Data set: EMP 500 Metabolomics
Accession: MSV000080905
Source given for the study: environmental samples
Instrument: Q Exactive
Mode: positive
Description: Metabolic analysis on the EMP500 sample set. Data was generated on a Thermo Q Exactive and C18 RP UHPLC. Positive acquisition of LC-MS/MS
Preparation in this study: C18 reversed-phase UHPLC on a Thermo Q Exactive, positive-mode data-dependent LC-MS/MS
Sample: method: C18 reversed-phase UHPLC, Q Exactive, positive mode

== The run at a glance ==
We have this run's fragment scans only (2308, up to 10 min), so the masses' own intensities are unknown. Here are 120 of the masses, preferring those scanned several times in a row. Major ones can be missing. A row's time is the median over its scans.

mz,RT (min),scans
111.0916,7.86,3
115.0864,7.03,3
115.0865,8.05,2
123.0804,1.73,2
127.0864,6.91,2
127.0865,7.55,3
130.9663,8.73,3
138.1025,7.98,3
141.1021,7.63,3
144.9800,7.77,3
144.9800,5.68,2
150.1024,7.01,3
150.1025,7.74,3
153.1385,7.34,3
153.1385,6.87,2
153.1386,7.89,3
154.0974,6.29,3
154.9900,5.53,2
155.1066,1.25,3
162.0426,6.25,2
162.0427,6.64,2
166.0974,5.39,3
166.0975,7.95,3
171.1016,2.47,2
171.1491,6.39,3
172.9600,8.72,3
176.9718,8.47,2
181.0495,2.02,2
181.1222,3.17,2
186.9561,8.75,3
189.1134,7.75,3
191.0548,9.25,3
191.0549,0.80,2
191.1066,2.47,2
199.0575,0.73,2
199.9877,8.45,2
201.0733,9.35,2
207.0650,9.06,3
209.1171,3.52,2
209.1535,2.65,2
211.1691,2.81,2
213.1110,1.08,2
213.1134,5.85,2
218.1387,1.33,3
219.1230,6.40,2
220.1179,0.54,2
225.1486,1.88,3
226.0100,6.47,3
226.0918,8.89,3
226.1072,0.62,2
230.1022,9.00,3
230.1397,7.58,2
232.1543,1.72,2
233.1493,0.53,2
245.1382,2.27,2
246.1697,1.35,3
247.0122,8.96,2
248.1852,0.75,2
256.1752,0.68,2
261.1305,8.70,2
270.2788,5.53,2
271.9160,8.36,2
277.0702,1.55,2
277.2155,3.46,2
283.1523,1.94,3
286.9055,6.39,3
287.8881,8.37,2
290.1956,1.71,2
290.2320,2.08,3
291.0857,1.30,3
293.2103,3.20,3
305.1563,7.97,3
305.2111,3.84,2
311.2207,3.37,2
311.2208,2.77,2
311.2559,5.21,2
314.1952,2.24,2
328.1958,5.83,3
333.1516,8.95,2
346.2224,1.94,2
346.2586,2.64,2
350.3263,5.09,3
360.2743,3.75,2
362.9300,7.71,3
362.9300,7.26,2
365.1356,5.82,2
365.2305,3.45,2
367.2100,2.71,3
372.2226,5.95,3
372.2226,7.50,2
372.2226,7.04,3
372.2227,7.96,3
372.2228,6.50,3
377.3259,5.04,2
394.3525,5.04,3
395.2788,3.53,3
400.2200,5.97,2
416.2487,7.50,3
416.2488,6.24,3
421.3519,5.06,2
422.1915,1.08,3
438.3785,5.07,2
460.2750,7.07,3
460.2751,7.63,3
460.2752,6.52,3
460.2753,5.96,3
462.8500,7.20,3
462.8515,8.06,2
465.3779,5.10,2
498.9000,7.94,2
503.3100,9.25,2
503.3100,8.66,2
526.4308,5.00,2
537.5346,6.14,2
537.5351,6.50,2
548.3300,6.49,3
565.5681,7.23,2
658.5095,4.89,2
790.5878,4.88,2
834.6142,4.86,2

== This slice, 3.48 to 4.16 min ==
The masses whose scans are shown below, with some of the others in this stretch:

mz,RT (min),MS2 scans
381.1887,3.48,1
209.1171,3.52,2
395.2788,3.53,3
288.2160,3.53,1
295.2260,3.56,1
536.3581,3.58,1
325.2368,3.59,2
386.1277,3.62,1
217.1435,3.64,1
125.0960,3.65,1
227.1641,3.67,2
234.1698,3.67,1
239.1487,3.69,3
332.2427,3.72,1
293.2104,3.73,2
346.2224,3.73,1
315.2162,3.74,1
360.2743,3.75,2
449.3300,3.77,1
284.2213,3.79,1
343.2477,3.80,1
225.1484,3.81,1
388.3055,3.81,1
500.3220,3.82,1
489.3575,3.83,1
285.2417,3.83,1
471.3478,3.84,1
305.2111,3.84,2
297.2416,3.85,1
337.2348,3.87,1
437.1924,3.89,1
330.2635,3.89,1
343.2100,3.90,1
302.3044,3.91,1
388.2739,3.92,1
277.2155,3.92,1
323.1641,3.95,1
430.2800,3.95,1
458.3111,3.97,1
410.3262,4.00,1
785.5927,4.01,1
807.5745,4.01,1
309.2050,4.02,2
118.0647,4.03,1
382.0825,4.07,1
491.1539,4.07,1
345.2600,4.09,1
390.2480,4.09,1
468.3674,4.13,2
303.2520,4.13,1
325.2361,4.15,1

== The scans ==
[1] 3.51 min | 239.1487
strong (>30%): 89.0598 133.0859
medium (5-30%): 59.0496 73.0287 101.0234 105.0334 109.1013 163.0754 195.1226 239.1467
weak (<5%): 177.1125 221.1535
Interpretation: [M+H]+ of C10H22O6; probably pentaethylene glycol, OCCOCCOCCOCCOCCO or a near isomer. (p = 0.72). Class: Organooxygen compounds.
Structure candidates for C10H22O6 [M+H]+, most likely first:
  pentaethylene glycol, OCCOCCOCCOCCOCCO (0.32)
  other (0.68)
Annotated peaks:
  59.0496 C3H7O+
  73.0287 C3H5O2+
  89.0598 C4H9O2+
  101.0234 C4H5O3+
  105.0334 C7H5O+
  109.1013 C8H13+
  133.0859 C6H13O3+
  177.1125 C8H17O4+ loss of C2H6O2
  195.1226 C8H19O5+ loss of C2H4O
  239.1467 C10H23O6+ (precursor)

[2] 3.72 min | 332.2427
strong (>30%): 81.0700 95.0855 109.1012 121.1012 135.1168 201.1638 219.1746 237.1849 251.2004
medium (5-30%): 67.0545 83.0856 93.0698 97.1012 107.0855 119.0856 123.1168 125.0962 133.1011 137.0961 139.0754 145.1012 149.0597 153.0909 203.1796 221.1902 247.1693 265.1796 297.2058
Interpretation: Likely formula C17H30O5 ([M+NH4]+, ion C17H34NO5+). (p = 0.98).
Annotated peaks:
  67.0545 C5H7+
  81.0700 C6H9+
  83.0856 C6H11+
  93.0698 C7H9+
  95.0855 C7H11+
  97.1012 C7H13+
  107.0855 C8H11+
  109.1012 C8H13+
  119.0856 C9H11+
  121.1012 C9H13+
  123.1168 C9H15+
  125.0962 C8H13O+
  133.1011 C10H13+
  135.1168 C10H15+
  137.0961 C9H13O+
  139.0754 C8H11O2+
  145.1012 C11H13+
  149.0597 C9H9O2+
  153.0909 C9H13O2+
  201.1638 C15H21+
  203.1796 C15H23+
  219.1746 C15H23O+
  221.1902 C15H25O+
  237.1849 C15H25O2+
  247.1693 C16H23O2+
  251.2004 C16H27O2+
  265.1796 C16H25O3+
  297.2058 C17H29O4+ loss of H2O + NH3

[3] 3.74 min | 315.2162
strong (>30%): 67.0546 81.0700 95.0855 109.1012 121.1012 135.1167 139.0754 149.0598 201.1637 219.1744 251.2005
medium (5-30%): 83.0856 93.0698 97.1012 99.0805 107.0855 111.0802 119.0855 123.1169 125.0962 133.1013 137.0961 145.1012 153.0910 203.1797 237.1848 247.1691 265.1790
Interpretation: Comes out with scan 2, and together they fit one molecule, C17H30O5, as [M+NH4]+ there and [M+H]+ here. So this ion is probably C17H31O5+.
Annotated peaks:
  67.0546 C5H7+
  81.0700 C6H9+
  83.0856 C6H11+
  93.0698 C7H9+
  95.0855 C7H11+
  97.1012 C7H13+
  99.0805 C6H11O+
  107.0855 C8H11+
  109.1012 C8H13+
  111.0802 C7H11O+
  119.0855 C9H11+
  121.1012 C9H13+
  123.1169 C9H15+
  125.0962 C8H13O+
  133.1013 C10H13+
  135.1167 C10H15+
  137.0961 C9H13O+
  139.0754 C8H11O2+
  145.1012 C11H13+
  149.0598 C9H9O2+
  153.0910 C9H13O2+
  201.1637 C15H21+
  203.1797 C15H23+
  219.1744 C15H23O+
  237.1848 C15H25O2+ loss of C2H6O3
  247.1691 C16H23O2+
  251.2005 C16H27O2+ loss of CH2O2 + H2O
  265.1790 C16H25O3+

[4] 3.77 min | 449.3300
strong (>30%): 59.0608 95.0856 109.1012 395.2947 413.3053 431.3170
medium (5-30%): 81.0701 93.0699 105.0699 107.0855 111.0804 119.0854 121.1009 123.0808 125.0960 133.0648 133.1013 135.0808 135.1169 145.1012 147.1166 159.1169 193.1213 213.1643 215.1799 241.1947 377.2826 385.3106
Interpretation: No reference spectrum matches. No confident formula. Low-mass fragments fit 159.1169 C12H15+, 147.1166 C11H15+, 145.1012 C11H13+, 135.1169 C10H15+, 135.0808 C9H11O+, 133.1013 C10H13+, 123.0808 C8H11O+, 121.1009 C9H13+, 119.0854 C9H11+, 109.1012 C8H13+, 107.0855 C8H11+, 105.0699 C8H9+, 95.0856 C7H11+, 93.0699 C7H9+, 81.0701 C6H9+, 59.0608 C2H7N2+.

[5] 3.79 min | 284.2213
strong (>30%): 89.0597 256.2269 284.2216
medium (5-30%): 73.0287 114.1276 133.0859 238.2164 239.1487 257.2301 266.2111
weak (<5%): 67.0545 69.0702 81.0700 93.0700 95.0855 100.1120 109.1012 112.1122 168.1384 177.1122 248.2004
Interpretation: Ion formula C16H30NO3+; adduct and structure open. (p = 0.97).
Annotated peaks:
  67.0545 C5H7+
  69.0702 C5H9+
  73.0287 C3H5O2+
  81.0700 C6H9+
  93.0700 C7H9+
  95.0855 C7H11+
  100.1120 C6H14N+
  109.1012 C8H13+
  112.1122 C7H14N+
  114.1276 C7H16N+
  168.1384 C10H18NO+
  238.2164 C15H28NO+ loss of CH2O2
  248.2004 C16H26NO+ loss of 2 H2O
  256.2269 C15H30NO2+ loss of CO
  266.2111 C16H28NO2+ loss of H2O
  284.2216 C16H30NO3+ (precursor)

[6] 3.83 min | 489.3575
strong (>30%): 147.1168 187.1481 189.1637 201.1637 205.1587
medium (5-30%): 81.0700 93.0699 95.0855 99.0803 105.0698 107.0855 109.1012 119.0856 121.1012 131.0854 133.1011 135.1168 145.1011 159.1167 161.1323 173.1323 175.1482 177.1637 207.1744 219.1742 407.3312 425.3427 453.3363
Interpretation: Formula C30H48O5, ion [M+H]+. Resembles euscaphic acid (C1(C)(C)C(O)C(O)CC2(C)C1CCC1(C)C2CC=C2C3C(C(=O)O)(CCC(C)C3(C)O)CCC21C) but not peak for peak; possibly an isomer. Alternative with the same formula: arjunic acid (CC1(C)CCC2(C(=O)O)CCC3(C)C(=CCC4C5(C)CC(O)C(O)C(C)(C)C5CCC43C)C2C1O). Belongs to Prenol lipids.
Annotated peaks:
  105.0698 C8H9+
  107.0855 C8H11+
  109.1012 C8H13+
  119.0856 C9H11+
  121.1012 C9H13+
  131.0854 C10H11+
  133.1011 C10H13+
  135.1168 C10H15+
  145.1011 C11H13+
  147.1168 C11H15+
  159.1167 C12H15+
  161.1323 C12H17+
  173.1323 C13H17+
  175.1482 C13H19+
  177.1637 C13H21+
  187.1481 C14H19+
  189.1637 C14H21+
  201.1637 C15H21+
  205.1587 C14H21O+
  207.1744 C14H23O+
  219.1742 C15H23O+
  407.3312 C29H43O+
  425.3427 C29H45O2+ loss of CH2O2 + H2O

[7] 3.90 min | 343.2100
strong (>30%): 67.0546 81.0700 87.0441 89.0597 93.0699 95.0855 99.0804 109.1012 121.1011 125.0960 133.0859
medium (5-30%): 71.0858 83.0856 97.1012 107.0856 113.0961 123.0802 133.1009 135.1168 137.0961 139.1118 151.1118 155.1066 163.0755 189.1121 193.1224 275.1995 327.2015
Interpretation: Likely formula C18H30O6 ([M+H]+, ion C18H31O6+). (p = 0.91).
Annotated peaks:
  67.0546 C5H7+
  71.0858 C5H11+
  81.0700 C6H9+
  83.0856 C6H11+
  87.0441 C4H7O2+
  89.0597 C4H9O2+
  93.0699 C7H9+
  95.0855 C7H11+
  97.1012 C7H13+
  99.0804 C6H11O+
  107.0856 C8H11+
  109.1012 C8H13+
  113.0961 C7H13O+
  121.1011 C9H13+
  123.0802 C8H11O+
  125.0960 C8H13O+
  133.0859 C6H13O3+
  133.1009 C10H13+
  135.1168 C10H15+
  137.0961 C9H13O+
  139.1118 C9H15O+
  151.1118 C10H15O+
  155.1066 C9H15O2+
  163.0755 C10H11O2+
  189.1121 C9H17O4+
  193.1224 C12H17O2+

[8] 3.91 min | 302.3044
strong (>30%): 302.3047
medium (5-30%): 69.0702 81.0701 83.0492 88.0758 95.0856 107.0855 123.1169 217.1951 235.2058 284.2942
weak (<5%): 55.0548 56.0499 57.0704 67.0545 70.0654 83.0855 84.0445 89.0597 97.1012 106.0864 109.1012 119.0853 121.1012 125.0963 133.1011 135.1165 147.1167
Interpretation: Ion formula C18H40NO2+; adduct and structure open. (p = 0.95).
Annotated peaks:
  55.0548 C4H7+
  57.0704 C4H9+
  67.0545 C5H7+
  69.0702 C5H9+
  81.0701 C6H9+
  83.0492 C5H7O+
  83.0855 C6H11+
  95.0856 C7H11+
  97.1012 C7H13+
  107.0855 C8H11+
  109.1012 C8H13+
  121.1012 C9H13+
  123.1169 C9H15+
  125.0963 C8H13O+
  135.1165 C10H15+
  284.2942 C18H38NO+ loss of H2O
  302.3047 C18H40NO2+ (precursor)

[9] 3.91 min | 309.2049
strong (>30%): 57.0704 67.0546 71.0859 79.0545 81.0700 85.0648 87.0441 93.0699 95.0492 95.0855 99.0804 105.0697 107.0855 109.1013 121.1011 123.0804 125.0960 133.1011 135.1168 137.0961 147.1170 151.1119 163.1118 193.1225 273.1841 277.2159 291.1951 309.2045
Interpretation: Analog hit: FA 18:3;O2 | [M+H-H2O]+ | delta +15.9949 | +O. That gives C18H29O4+. Suggests an extra oxygen (hydroxylated or oxidized form). The link is tentative.
Annotated peaks:
  67.0546 C5H7+
  79.0545 C6H7+
  81.0700 C6H9+
  85.0648 C5H9O+
  87.0441 C4H7O2+
  93.0699 C7H9+
  95.0492 C6H7O+
  95.0855 C7H11+
  99.0804 C6H11O+
  105.0697 C8H9+
  107.0855 C8H11+
  109.1013 C8H13+
  121.1011 C9H13+
  123.0804 C8H11O+
  125.0960 C8H13O+
  133.1011 C10H13+
  135.1168 C10H15+
  137.0961 C9H13O+
  147.1170 C11H15+
  151.1119 C10H15O+
  163.1118 C11H15O+
  193.1225 C12H17O2+
  291.1951 C18H27O3+ loss of H2O
  309.2045 C18H29O4+ (precursor)

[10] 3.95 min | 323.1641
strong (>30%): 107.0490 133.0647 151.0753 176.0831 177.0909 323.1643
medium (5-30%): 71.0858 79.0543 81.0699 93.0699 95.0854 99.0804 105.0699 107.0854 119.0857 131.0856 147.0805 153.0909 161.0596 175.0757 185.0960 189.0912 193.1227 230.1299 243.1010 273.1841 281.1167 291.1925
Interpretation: Precursor ion composition C21H23O3+; no structure assigned.
Annotated peaks:
  71.0858 C5H11+
  79.0543 C6H7+
  81.0699 C6H9+
  93.0699 C7H9+
  95.0854 C7H11+
  99.0804 C6H11O+
  105.0699 C8H9+
  107.0490 C7H7O+
  107.0854 C8H11+
  119.0857 C9H11+
  131.0856 C10H11+
  133.0647 C9H9O+
  147.0805 C10H11O+
  151.0753 C9H11O2+
  153.0909 C9H13O2+
  161.0596 C10H9O2+
  175.0757 C11H11O2+
  176.0831 C11H12O2+•
  177.0909 C11H13O2+
  185.0960 C13H13O+
  189.0912 C12H13O2+
  193.1227 C12H17O2+
  230.1299 C15H18O2+•
  243.1010 C15H15O3+ loss of C6H8
  281.1167 C18H17O3+ loss of C3H6
  323.1643 C21H23O3+ (precursor)

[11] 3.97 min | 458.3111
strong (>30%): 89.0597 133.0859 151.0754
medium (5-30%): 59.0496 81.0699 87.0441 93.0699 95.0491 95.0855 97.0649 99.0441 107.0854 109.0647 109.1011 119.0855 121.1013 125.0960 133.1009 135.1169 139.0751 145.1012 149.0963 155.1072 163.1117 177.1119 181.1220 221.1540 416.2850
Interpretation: Likely formula C24H40O7 ([M+NH4]+, ion C24H44NO7+). (p = 0.96).
Annotated peaks:
  59.0496 C3H7O+
  81.0699 C6H9+
  87.0441 C4H7O2+
  93.0699 C7H9+
  95.0491 C6H7O+
  95.0855 C7H11+
  97.0649 C6H9O+
  99.0441 C5H7O2+
  107.0854 C8H11+
  109.0647 C7H9O+
  109.1011 C8H13+
  119.0855 C9H11+
  121.1013 C9H13+
  125.0960 C8H13O+
  133.1009 C10H13+
  135.1169 C10H15+
  139.0751 C8H11O2+
  145.1012 C11H13+
  149.0963 C10H13O+
  151.0754 C9H11O2+
  155.1072 C9H15O2+
  163.1117 C11H15O+
  181.1220 C11H17O2+
  221.1540 C14H21O2+

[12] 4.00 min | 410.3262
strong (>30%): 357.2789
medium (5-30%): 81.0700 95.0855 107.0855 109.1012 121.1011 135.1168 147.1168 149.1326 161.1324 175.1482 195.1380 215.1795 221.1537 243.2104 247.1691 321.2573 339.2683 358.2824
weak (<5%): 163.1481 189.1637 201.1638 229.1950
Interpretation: C24H40O4, seen as [M+NH4]+. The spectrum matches Deoxycholic acid, C1CC2(C)C(CCC3C2CC(O)C2(C)C(C(C)CCC(=O)O)CCC32)CC1O (MSI level 2). Alternative with the same formula: ChenoDeoxyCholic acid (CC(CCC(=O)O)C1CCC2C3C(O)CC4CC(O)CCC4(C)C3CCC12C). (Lipids and lipid-like molecules / Steroids and steroid derivatives).
Annotated peaks:
  81.0700 C6H9+
  95.0855 C7H11+
  107.0855 C8H11+
  109.1012 C8H13+
  121.1011 C9H13+
  135.1168 C10H15+
  147.1168 C11H15+
  149.1326 C11H17+
  161.1324 C12H17+
  163.1481 C12H19+
  175.1482 C13H19+
  189.1637 C14H21+
  195.1380 C12H19O2+
  201.1638 C15H21+
  215.1795 C16H23+
  221.1537 C14H21O2+
  321.2573 C24H33+
  339.2683 C24H35O+
  357.2789 C24H37O2+ loss of 2 H2O + NH3

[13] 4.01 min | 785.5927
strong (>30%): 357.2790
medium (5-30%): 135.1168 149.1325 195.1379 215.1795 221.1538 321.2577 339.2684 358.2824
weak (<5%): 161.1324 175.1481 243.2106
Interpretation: Appears at about the same time as scan 12, and together they fit one molecule, C24H40O4, as [M+NH4]+ there and [2M+H]+ here. The ion is then C48H81O8+.
Annotated peaks:
  135.1168 C10H15+
  149.1325 C11H17+
  161.1324 C12H17+
  175.1481 C13H19+
  195.1379 C12H19O2+
  215.1795 C16H23+
  221.1538 C14H21O2+
  243.2106 C18H27+
  321.2577 C24H33+
  339.2684 C24H35O+
  357.2790 C24H37O2+

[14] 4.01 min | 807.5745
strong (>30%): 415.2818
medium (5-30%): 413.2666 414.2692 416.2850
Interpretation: Comes out with scan 12, and together they fit one molecule, C24H40O4, as [M+NH4]+ there and [2M+Na]+ here. So this ion is probably C48H80NaO8+.
Annotated peaks:
  415.2818 C24H40NaO4+

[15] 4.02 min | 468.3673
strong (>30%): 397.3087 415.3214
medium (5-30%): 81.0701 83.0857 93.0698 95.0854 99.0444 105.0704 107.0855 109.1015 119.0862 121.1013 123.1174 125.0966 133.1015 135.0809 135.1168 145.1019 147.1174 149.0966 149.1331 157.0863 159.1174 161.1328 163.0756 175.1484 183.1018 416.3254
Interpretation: [M+NH4]+ of C27H46O5; a weak lead is trihydroxycholestanoic acid, CC(CCCC(C)C1CCC2C3C(O)CC4CC(O)CCC4(C)C3CC(O)C12C)C(=O)O or something close to it. (p = 0.64). Class: Steroids and steroid derivatives.
Annotated peaks:
  81.0701 C6H9+
  83.0857 C6H11+
  93.0698 C7H9+
  95.0854 C7H11+
  99.0444 C5H7O2+
  105.0704 C8H9+
  107.0855 C8H11+
  109.1015 C8H13+
  119.0862 C9H11+
  121.1013 C9H13+
  123.1174 C9H15+
  125.0966 C8H13O+
  133.1015 C10H13+
  135.0809 C9H11O+
  135.1168 C10H15+
  145.1019 C11H13+
  147.1174 C11H15+
  149.0966 C10H13O+
  149.1331 C11H17+
  157.0863 C8H13O3+
  159.1174 C12H15+
  161.1328 C12H17+
  163.0756 C10H11O2+
  175.1484 C13H19+
  183.1018 C10H15O3+
  397.3087 C27H41O2+
  415.3214 C27H43O3+ loss of 2 H2O + NH3

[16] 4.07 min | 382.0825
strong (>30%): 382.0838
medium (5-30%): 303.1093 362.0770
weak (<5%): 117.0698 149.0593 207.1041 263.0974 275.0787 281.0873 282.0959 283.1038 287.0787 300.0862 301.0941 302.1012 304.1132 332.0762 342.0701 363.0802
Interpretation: celecoxib, C17H14F3N3O2S, [M+H]+, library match (level 2). SMILES Cc1ccc(-c2cc(C(F)(F)F)nn2-c2ccc(S(N)(=O)=O)cc2)cc1 Stereochemistry is not determined.
Annotated peaks:
  275.0787 C15H10F3N2+
  281.0873 C17H11F2N2+
  287.0787 C16H10F3N2+ loss of CH5NO2S
  300.0862 C17H15FNOS+ loss of F2N2O
  301.0941 C17H12F3N2+ loss of H3NO2S
  302.1012 C17H13F3N2+•
  303.1093 C17H14F3N2+ loss of HNO2S
  332.0762 C17H11F3N2O2+•
  362.0770 C17H14F2N3O2S+ loss of HF
  382.0838 C17H15F3N3O2S+ (precursor)

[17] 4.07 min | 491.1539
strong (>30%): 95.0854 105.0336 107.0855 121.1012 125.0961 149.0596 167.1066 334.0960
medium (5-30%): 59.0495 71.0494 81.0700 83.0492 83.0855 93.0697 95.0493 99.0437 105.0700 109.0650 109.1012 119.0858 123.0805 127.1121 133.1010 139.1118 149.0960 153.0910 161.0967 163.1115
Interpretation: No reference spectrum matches. No confident formula. Low-mass fragments fit 133.1010 C10H13+, 127.1121 C8H15O+, 121.1012 C9H13+, 119.0858 C9H11+, 109.1012 C8H13+, 109.0650 C7H9O+, 107.0855 C8H11+, 105.0700 C8H9+, 95.0854 C7H11+, 95.0493 C6H7O+, 93.0697 C7H9+, 83.0855 C6H11+, 83.0492 C5H7O+, 81.0700 C6H9+, 71.0494 C4H7O+, 59.0495 C3H7O+.

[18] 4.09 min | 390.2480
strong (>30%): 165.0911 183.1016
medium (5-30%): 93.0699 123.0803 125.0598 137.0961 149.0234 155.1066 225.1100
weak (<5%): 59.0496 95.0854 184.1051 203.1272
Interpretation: Likely formula C19H32O7 ([M+NH4]+, ion C19H36NO7+). (p = 0.96).
Annotated peaks:
  59.0496 C3H7O+
  93.0699 C7H9+
  95.0854 C7H11+
  123.0803 C8H11O+
  125.0598 C7H9O2+
  137.0961 C9H13O+
  149.0234 C8H5O3+
  155.1066 C9H15O2+
  165.0911 C10H13O2+
  183.1016 C10H15O3+
  203.1272 C10H19O4+

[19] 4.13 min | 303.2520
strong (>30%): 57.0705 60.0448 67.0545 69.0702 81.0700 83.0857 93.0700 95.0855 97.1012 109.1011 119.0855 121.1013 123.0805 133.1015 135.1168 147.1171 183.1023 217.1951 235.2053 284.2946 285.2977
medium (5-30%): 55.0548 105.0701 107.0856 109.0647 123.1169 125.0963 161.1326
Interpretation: Likely formula C17H34O4 ([M+H]+, ion C17H35O4+). (p = 0.98).
Structure candidates for C17H34O4 [M+H]+, most likely first:
  methyl 7,16-dihydroxyhexadecanoate, COC(=O)CCCCCC(O)CCCCCCCCCO (0.07)
  methyl 3,11-dihydroxyhexadecanoate, CCCCCC(O)CCCCCCCC(O)CC(=O)OC (0.05)
  methyl 3,16-dihydroxyhexadecanoate, COC(=O)CC(O)CCCCCCCCCCCCCO (0.05)
  methyl 9,16-dihydroxyhexadecanoate, COC(=O)CCCCCCCC(O)CCCCCCCO (0.03)
  methyl 3,13-dihydroxyhexadecanoate, CCCC(O)CCCCCCCCCC(O)CC(=O)OC (0.03)
  other (0.77)
Annotated peaks:
  55.0548 C4H7+
  57.0705 C4H9+
  67.0545 C5H7+
  69.0702 C5H9+
  81.0700 C6H9+
  83.0857 C6H11+
  93.0700 C7H9+
  95.0855 C7H11+
  97.1012 C7H13+
  105.0701 C8H9+
  107.0856 C8H11+
  109.0647 C7H9O+
  109.1011 C8H13+
  119.0855 C9H11+
  121.1013 C9H13+
  123.0805 C8H11O+
  123.1169 C9H15+
  125.0963 C8H13O+
  133.1015 C10H13+
  135.1168 C10H15+
  147.1171 C11H15+
  161.1326 C12H17+
  217.1951 C16H25+
  235.2053 C16H27O+

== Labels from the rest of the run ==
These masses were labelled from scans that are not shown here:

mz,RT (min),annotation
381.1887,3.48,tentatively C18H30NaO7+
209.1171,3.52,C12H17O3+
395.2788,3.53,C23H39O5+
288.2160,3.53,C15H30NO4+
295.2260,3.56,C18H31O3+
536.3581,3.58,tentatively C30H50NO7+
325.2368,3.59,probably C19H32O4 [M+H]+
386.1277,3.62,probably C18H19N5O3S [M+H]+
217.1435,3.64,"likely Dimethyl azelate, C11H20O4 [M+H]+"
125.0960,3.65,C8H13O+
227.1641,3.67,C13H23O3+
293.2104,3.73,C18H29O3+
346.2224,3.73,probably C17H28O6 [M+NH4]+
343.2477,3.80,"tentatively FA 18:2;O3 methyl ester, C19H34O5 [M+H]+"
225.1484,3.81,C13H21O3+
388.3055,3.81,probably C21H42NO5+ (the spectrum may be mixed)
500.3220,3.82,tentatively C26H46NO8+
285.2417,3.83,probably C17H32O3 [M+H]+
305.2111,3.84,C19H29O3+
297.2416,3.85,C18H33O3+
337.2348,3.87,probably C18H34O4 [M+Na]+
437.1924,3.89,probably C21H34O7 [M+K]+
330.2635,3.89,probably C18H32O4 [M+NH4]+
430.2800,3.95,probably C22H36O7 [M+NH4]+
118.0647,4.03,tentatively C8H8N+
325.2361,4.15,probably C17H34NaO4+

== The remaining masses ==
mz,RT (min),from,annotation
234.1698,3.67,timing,probably [M+NH4]+ of the molecule that gives 217.1435 (likely Dimethyl azelate)
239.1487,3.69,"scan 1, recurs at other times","likely pentaethylene glycol or an isomer, C10H22O6 [M+H]+, usually a lab contaminant (perhaps background, or a peak's tail)"
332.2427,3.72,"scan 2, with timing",probably [M+NH4]+ of the molecule that gives 315.2162 (C17H30O5)
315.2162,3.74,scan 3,probably C17H30O5 [M+H]+
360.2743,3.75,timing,probably [M+NH4]+ of the molecule that gives 343.2477 (tentatively FA 18:2;O3 methyl ester)
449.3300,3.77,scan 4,unlabelled
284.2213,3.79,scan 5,C16H30NO3+
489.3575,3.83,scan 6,"tentatively euscaphic acid or an isomer, C30H48O5 [M+H]+"
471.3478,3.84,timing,probably [M+H-H2O]+ of the molecule that gives 489.3575 (tentatively euscaphic acid or an isomer)
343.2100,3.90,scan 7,probably C18H30O6 [M+H]+
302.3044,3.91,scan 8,C18H40NO2+
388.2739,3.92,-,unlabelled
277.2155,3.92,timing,probably [M+H-2H2O]+ of the molecule that gives 330.2635 (C18H32O4)
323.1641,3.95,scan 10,C21H23O3+
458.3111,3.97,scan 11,probably C24H40O7 [M+NH4]+
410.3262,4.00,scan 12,"putatively Deoxycholic acid or an isomer, C24H40O4 [M+NH4]+"
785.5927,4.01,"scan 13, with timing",probably [2M+H]+ of the molecule that gives 410.3262 (putatively Deoxycholic acid or an isomer)
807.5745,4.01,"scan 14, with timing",probably [2M+Na]+ of the molecule that gives 410.3262 (putatively Deoxycholic acid or an isomer)
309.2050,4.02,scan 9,C18H29O4+
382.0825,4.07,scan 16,"putatively celecoxib, C17H14F3N3O2S [M+H]+"
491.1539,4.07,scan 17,unlabelled
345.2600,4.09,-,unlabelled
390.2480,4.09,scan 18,probably C19H32O7 [M+NH4]+
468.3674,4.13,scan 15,"tentatively trihydroxycholestanoic acid or an isomer, C27H46O5 [M+NH4]+"
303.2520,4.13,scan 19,probably C17H34O4 [M+H]+

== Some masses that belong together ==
- At 3.64 min, 2 masses probably come from one molecule, likely Dimethyl azelate (C11H20O4): 217.1435 [M+H]+ and 234.1698 [M+NH4]+.
- At 3.74 min, 2 masses probably come from one molecule, C17H30O5: 315.2162 [M+H]+ and 332.2427 [M+NH4]+.
- At 3.80 min, 2 masses probably come from one molecule, tentatively FA 18:2;O3 methyl ester (C19H34O5): 343.2477 [M+H]+ and 360.2743 [M+NH4]+.
- At 3.83 min, 2 masses probably come from one molecule, tentatively euscaphic acid or an isomer (C30H48O5): 489.3575 [M+H]+ and 471.3478 [M+H-H2O]+.
- At 3.89 min, 2 masses probably come from one molecule, C18H32O4: 330.2635 [M+NH4]+ and 277.2155 [M+H-2H2O]+.
- At 4.00 min, 3 masses probably come from one molecule, putatively Deoxycholic acid or an isomer (C24H40O4): 410.3262 [M+NH4]+, 785.5927 [2M+H]+ and 807.5745 [2M+Na]+.